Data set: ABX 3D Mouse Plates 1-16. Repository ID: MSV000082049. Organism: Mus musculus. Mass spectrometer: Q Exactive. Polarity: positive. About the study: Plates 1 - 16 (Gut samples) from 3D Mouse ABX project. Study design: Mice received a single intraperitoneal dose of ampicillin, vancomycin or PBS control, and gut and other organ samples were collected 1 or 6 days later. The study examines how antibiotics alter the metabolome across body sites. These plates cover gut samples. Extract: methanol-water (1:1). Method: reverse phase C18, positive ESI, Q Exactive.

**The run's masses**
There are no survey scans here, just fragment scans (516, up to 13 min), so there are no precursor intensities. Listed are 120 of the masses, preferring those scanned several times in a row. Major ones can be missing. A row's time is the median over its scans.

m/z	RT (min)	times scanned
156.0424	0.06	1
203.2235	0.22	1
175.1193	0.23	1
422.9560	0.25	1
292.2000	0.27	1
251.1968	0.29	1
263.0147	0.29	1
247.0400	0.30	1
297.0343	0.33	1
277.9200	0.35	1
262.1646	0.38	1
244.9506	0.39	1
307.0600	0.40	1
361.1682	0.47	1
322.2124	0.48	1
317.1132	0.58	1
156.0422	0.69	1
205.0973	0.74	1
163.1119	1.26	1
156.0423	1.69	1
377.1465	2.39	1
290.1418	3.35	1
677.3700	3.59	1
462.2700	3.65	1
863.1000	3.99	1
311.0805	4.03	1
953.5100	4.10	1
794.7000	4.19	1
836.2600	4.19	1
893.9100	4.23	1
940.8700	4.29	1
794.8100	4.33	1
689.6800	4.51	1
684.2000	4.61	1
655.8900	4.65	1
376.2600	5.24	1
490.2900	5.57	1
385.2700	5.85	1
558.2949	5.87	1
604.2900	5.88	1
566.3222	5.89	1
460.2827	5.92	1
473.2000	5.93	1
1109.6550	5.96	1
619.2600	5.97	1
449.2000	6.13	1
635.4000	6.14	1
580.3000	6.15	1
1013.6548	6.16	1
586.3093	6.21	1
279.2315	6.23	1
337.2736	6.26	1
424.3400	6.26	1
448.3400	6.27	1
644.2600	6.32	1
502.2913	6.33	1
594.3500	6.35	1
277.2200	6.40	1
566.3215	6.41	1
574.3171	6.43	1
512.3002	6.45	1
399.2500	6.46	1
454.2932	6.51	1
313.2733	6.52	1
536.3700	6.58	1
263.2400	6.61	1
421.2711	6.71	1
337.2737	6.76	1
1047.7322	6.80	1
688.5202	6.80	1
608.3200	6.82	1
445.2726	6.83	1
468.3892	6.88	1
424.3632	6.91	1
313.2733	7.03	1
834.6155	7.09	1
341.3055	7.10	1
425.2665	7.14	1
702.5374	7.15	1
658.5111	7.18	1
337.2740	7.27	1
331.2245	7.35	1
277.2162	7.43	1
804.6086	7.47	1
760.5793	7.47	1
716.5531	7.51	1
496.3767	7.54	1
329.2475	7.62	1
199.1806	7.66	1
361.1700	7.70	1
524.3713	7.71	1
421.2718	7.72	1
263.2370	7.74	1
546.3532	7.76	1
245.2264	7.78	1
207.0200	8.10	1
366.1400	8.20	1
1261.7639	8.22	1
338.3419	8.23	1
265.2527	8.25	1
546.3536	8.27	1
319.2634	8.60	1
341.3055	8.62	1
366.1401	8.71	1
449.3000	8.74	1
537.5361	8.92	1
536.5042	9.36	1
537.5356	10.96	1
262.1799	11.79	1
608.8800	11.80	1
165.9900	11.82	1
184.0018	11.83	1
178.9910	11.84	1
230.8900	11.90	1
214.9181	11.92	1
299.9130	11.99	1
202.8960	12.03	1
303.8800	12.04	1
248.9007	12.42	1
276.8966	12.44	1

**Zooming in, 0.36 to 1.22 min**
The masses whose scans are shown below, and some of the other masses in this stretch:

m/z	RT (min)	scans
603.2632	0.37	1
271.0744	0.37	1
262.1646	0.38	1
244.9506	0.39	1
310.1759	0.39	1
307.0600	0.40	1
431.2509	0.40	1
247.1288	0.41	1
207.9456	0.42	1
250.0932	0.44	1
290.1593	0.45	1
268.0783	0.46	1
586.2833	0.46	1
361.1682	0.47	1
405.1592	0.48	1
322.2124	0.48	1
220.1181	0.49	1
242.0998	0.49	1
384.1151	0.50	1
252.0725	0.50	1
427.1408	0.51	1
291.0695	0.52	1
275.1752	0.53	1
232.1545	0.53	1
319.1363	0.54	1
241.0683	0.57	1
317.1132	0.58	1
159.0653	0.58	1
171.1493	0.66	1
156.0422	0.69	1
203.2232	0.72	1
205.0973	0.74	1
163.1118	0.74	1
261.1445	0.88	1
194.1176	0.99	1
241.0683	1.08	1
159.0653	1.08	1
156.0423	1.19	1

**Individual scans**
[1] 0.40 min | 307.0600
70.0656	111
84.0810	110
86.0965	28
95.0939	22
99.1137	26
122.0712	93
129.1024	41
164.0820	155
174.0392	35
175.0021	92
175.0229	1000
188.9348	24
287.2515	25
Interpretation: By mass alone: 122.0712 C6H8N3+, 84.0810 C5H10N+, 70.0656 C4H8N+.

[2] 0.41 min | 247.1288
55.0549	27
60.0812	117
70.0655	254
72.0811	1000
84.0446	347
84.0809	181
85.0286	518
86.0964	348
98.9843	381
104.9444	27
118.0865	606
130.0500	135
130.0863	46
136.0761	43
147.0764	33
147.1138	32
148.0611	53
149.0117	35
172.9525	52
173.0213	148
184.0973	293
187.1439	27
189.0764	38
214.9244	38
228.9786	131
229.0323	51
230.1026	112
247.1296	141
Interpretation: Likely formula C10H18N2O5 ([M+H]+, ion C10H19N2O5+). This scan alone may not settle the call. (p = 0.92).
Peaks: 247.1296 C10H19N2O5+ (precursor); 230.1026 C10H16NO5+ (loss of NH3); 184.0973 C9H14NO3+ (loss of CH5NO2); 148.0611 C5H10NO4+ (loss of C5H9NO); 136.0761 C8H10NO+; 130.0863 C6H12NO2+; 130.0500 C5H8NO3+; 118.0865 C5H12NO2+; 86.0964 C5H12N+; 85.0286 C4H5O2+; 84.0809 C5H10N+; 84.0446 C4H6NO+; 72.0811 C4H10N+; 70.0655 C4H8N+; 60.0812 C3H10N+

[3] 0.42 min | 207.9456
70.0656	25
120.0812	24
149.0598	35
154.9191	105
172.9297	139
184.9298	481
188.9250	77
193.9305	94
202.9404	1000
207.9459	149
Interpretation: Likely inorganic or metal-containing ion. (p = 0.80)

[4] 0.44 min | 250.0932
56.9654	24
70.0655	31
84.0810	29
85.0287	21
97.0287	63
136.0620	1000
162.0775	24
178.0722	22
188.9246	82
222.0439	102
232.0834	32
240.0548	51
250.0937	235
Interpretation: Composition C10H12N5O3+; not identified further. (p = 1.00).
Peaks: 250.0937 C10H12N5O3+ (precursor); 136.0620 C5H6N5+; 97.0287 C5H5O2+

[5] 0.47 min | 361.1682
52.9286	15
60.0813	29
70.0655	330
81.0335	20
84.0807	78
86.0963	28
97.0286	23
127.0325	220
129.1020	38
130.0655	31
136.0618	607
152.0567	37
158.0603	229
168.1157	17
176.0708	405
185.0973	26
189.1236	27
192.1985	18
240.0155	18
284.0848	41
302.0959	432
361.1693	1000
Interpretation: Precursor loses C3H9N to 302.0959. By mass alone: 136.0618 C5H6N5+, 130.0655 C9H8N+, 84.0807 C5H10N+, 70.0655 C4H8N+.

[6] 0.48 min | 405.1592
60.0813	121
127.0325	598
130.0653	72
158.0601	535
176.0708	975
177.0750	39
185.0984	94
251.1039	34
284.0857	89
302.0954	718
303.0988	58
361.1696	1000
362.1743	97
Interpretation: Precursor loses CO2 to 361.1696. Ranked ion formulas (unconfirmed): C19H25N4O4S+ 0.60. The first would be C19H24N4O4S as [M+H]+. If C19H25N4O4S+: assigned product ions: 361.1696 C18H25N4O2S+, 302.0954 C15H16N3O2S+, 284.0857 C15H14N3OS+, 176.0708 C10H10NO2+, 158.0601 C10H8NO+, 130.0653 C9H8N+, 127.0325 C5H7N2S+, 60.0813 C3H10N+.

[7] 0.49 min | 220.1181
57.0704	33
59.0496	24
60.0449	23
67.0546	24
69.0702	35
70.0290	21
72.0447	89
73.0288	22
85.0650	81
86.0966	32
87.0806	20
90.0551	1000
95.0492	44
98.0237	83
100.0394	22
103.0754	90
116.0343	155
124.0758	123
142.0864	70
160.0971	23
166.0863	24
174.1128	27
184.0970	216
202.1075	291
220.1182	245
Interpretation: [M+H]+ of pantothenic acid (C9H17NO5); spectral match. CC(C)(CO)C(O)C(=O)NCCC(=O)O.
Peaks: 220.1182 C9H18NO5+ (precursor); 202.1075 C9H16NO4+ (loss of H2O); 184.0970 C9H14NO3+ (loss of 2 H2O); 174.1128 C8H16NO3+ (loss of CH2O2); 166.0863 C9H12NO2+ (loss of 3 H2O); 160.0971 C7H14NO3+ (loss of C2H4O2); 142.0864 C7H12NO2+ (loss of C2H6O3); 124.0758 C7H10NO+; 116.0343 C4H6NO3+; 103.0754 C5H11O2+; 100.0394 C4H6NO2+; 98.0237 C4H4NO2+; 95.0492 C6H7O+; 90.0551 C3H8NO2+; 87.0806 C5H11O+; 86.0966 C5H12N+; 85.0650 C5H9O+; 73.0288 C3H5O2+; 72.0447 C3H6NO+; 70.0290 C3H4NO+; 69.0702 C5H9+; 67.0546 C5H7+; 59.0496 C3H7O+; 57.0704 C4H9+

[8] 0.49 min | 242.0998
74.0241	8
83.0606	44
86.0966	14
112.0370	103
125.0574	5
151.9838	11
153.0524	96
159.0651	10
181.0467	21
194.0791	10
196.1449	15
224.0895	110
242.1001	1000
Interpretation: Elutes with scan 7, and the two masses fit one molecule, C9H17NO5, as [M+H]+ there and [M+Na]+ here. Likely pantothenic acid, CC(C)(CO)C(O)C(=O)NCCC(=O)O (C9H17NO5, [M+Na]+). (p = 0.86).
Peaks: 242.1001 C9H17NNaO5+ (precursor); 224.0895 C9H15NNaO4+ (loss of H2O); 194.0791 C8H13NNaO3+ (loss of CH4O2); 181.0467 C7H10NaO4+ (loss of C2H7NO); 159.0651 C7H11O4+ (loss of C2H6NNaO); 153.0524 C6H10NaO3+ (loss of C3H7NO2); 125.0574 C5H10NaO2+; 112.0370 C3H7NNaO2+; 86.0966 C5H12N+; 74.0241 C2H4NO2+
Ranked candidates for C9H17NO5 [M+Na]+: pantothenic acid, CC(C)(CO)C(O)C(=O)NCCC(=O)O (0.86); other (0.14)

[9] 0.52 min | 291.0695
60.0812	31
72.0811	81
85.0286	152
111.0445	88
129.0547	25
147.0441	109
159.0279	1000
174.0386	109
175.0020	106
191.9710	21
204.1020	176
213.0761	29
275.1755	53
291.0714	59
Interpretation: [M+Na]+ of C10H12N4O5; best candidate, uncertain: Inosine, O=c1nc[nH]c2c1ncn2C1OC(CO)C(O)C1O. (p = 0.50).
Peaks: 291.0714 C10H12N4NaO5+ (precursor); 174.0386 C4H6N4O4+•; 159.0279 C5H4N4NaO+; 111.0445 C6H7O2+; 85.0286 C4H5O2+; 72.0811 C4H10N+
Ranked candidates for C10H12N4O5 [M+Na]+: Inosine, O=c1nc[nH]c2c1ncn2C1OC(CO)C(O)C1O (0.50); O=C1N=CN=C2C1C=NN2C1OC(CO)C(O)C1O (0.03); other (0.47)

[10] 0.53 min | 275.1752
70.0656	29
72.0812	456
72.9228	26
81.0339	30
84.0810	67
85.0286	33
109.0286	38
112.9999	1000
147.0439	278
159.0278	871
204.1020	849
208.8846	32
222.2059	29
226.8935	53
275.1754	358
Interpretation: Best ion formula, uncertain: C16H23N2O2+. Another ion of the same compound would help confirm this.

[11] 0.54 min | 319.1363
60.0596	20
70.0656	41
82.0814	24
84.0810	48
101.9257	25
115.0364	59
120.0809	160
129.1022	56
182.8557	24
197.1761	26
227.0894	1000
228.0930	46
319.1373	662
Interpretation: By mass alone: 129.1022 C6H13N2O+, 120.0809 C8H10N+.

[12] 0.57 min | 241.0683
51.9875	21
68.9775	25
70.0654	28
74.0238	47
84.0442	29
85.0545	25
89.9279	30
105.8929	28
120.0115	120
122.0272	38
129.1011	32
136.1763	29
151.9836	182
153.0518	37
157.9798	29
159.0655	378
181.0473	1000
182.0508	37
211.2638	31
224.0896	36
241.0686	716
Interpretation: [M+Na]+ of C9H14O6; best candidate, uncertain: triacetin, CC(=O)OCC(COC(C)=O)OC(C)=O. This scan alone may not settle the call. (p = 0.56).
Peaks: 241.0686 C9H14NaO6+ (precursor); 181.0473 C7H10NaO4+ (loss of C2H4O2); 159.0655 C7H11O4+ (loss of C2H3NaO2)
Ranked candidates for C9H14O6 [M+Na]+: triacetin, CC(=O)OCC(COC(C)=O)OC(C)=O (0.56); dimethyl 3-acetyloxypentanedioate, COC(=O)CC(CC(=O)OC)OC(C)=O (0.05); other (0.39)

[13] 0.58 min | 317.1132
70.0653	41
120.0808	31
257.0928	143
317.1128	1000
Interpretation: Best ion formula, uncertain: C11H22N2NaO5S+. Another ion of the same compound would help confirm this. (p = 0.80).
Peaks: 317.1128 C11H22N2NaO5S+ (precursor); 257.0928 C9H18N2NaO3S+ (loss of C2H4O2); 120.0808 C8H10N+; 70.0653 C4H8N+

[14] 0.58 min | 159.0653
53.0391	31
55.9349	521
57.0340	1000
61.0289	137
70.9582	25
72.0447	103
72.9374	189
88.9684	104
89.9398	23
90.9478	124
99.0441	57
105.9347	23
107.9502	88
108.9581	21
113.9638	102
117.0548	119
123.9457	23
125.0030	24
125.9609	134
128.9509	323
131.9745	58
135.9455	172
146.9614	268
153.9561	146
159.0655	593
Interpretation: Best ion formula, uncertain: C7H11O4+.

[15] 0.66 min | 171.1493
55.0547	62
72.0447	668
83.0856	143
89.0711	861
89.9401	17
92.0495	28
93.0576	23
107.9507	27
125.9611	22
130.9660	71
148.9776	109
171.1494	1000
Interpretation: Likely formula C9H18N2O ([M+H]+, ion C9H19N2O+). (p = 0.90).
Peaks: 171.1494 C9H19N2O+ (precursor); 89.0711 C3H9N2O+ (loss of C6H10); 83.0856 C6H11+ (loss of C3H8N2O); 72.0447 C3H6NO+ (loss of C6H13N); 55.0547 C4H7+
Ranked candidates for C9H18N2O [M+H]+: 3-Cyclohexyl-1,1-dimethylurea, CN(C)C(=O)NC1CCCCC1 (0.28); other (0.72)

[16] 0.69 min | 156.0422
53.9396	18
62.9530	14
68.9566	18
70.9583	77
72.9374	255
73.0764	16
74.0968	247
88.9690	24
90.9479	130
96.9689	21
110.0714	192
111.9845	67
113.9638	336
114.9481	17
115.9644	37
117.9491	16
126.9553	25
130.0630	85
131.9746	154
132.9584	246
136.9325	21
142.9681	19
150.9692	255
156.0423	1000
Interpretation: Likely inorganic or metal-containing ion. This scan alone may not settle the call. (p = 0.78)

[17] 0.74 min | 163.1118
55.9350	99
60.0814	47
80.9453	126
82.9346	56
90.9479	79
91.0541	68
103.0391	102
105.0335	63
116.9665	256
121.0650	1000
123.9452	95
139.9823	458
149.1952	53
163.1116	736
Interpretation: Likely formula C11H14O ([M+H]+, ion C11H15O+). (p = 0.89).
Peaks: 163.1116 C11H15O+ (precursor); 121.0650 C8H9O+ (loss of C3H6); 105.0335 C7H5O+ (loss of C4H10); 91.0541 C7H7+ (loss of C4H8O)
Ranked candidates for C11H14O [M+H]+: 4'-Isopropylacetophenone, CC(=O)c1ccc(C(C)C)cc1 (0.44); other (0.56)

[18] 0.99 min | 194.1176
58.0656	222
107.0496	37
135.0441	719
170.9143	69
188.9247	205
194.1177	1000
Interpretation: Tentatively (4-carboxyphenyl)methyl-trimethylazanium, C[N+](C)(C)Cc1ccc(C(=O)O)cc1 or a related isomer (C11H16NO2, [M]+). (p = 0.52).
Peaks: 194.1177 C11H16NO2+ (precursor); 135.0441 C8H7O2+ (loss of C3H9N); 107.0496 C7H7O+ (loss of C4H9NO); 58.0656 C3H8N+
Ranked candidates for C11H16NO2 [M]+: (4-carboxyphenyl)methyl-trimethylazanium, C[N+](C)(C)Cc1ccc(C(=O)O)cc1 (0.43); (3-carboxyphenyl)methyl-trimethylazanium, C[N+](C)(C)Cc1cccc(C(=O)O)c1 (0.03); other (0.54)

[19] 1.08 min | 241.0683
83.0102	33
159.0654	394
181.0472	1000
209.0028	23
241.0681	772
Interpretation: [M+Na]+ of C9H14O6; best candidate, uncertain: triacetin, CC(=O)OCC(COC(C)=O)OC(C)=O. (p = 0.69).
Peaks: 241.0681 C9H14NaO6+ (precursor); 181.0472 C7H10NaO4+ (loss of C2H4O2); 159.0654 C7H11O4+ (loss of C2H3NaO2)
Ranked candidates for C9H14O6 [M+Na]+: triacetin, CC(=O)OCC(COC(C)=O)OC(C)=O (0.69); other (0.31)

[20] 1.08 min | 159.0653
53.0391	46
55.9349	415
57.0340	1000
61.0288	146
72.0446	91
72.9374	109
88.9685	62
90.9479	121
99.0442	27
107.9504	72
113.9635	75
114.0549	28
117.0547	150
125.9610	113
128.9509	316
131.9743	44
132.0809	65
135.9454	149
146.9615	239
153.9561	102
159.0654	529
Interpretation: Best ion formula, uncertain: C7H11O4+. May be an in-source fragment.

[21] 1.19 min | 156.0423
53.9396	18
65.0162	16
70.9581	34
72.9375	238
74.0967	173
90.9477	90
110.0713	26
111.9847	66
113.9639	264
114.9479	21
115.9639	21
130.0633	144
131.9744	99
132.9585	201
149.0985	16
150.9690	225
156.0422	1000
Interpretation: Likely inorganic or metal-containing ion. This scan alone may not settle the call. (p = 0.78)

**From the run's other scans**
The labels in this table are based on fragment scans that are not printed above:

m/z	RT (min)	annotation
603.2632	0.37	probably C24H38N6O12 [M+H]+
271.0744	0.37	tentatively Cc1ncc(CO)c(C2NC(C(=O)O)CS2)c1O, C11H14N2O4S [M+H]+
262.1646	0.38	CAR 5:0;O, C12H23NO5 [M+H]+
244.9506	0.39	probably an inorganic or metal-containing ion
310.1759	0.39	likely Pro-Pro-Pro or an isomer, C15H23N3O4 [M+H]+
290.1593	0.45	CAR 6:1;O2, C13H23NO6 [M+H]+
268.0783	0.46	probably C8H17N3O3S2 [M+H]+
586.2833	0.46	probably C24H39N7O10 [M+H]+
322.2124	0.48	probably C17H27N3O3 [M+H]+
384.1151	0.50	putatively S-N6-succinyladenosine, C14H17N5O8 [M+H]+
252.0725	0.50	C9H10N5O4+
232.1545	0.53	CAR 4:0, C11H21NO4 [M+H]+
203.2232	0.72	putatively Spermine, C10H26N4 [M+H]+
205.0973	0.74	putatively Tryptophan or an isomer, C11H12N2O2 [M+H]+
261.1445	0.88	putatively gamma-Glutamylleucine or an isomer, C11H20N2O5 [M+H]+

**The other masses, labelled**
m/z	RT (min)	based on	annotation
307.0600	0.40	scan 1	unassigned
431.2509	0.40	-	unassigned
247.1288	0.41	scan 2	probably C10H18N2O5 [M+H]+
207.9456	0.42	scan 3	probably an inorganic or metal-containing ion
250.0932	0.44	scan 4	C10H12N5O3+
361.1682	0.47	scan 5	unassigned
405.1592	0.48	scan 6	unassigned
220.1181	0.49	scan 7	putatively pantothenic acid, C9H17NO5 [M+H]+
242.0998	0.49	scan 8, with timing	probably [M+Na]+ of the molecule that gives 220.1181 (putatively pantothenic acid)
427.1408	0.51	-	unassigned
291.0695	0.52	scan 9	tentatively Inosine, C10H12N4O5 [M+Na]+
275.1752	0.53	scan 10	tentatively C16H23N2O2+
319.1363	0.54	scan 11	unassigned
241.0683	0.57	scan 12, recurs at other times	tentatively triacetin, C9H14O6 [M+Na]+ (perhaps background, or a peak's tail)
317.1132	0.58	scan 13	tentatively C11H22N2NaO5S+
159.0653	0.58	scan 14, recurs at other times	tentatively C7H11O4+ (perhaps background, or a peak's tail)
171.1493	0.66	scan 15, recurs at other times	probably C9H18N2O [M+H]+ (perhaps background, or a peak's tail)
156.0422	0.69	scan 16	probably an inorganic or metal-containing ion
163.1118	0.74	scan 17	probably C11H14O [M+H]+
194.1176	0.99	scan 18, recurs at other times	tentatively (4-carboxyphenyl)methyl-trimethylazanium or an isomer, C11H16NO2 [M]+, usually a lab contaminant (perhaps background, or a peak's tail)
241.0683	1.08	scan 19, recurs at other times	tentatively triacetin, C9H14O6 [M+Na]+ (perhaps background, or a peak's tail)
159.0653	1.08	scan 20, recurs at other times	tentatively C7H11O4+ (perhaps background, or a peak's tail)
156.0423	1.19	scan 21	probably an inorganic or metal-containing ion

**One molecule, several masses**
- At 0.49 min, 2 masses probably come from one molecule, putatively pantothenic acid (C9H17NO5): 220.1181 [M+H]+ and 242.0998 [M+Na]+.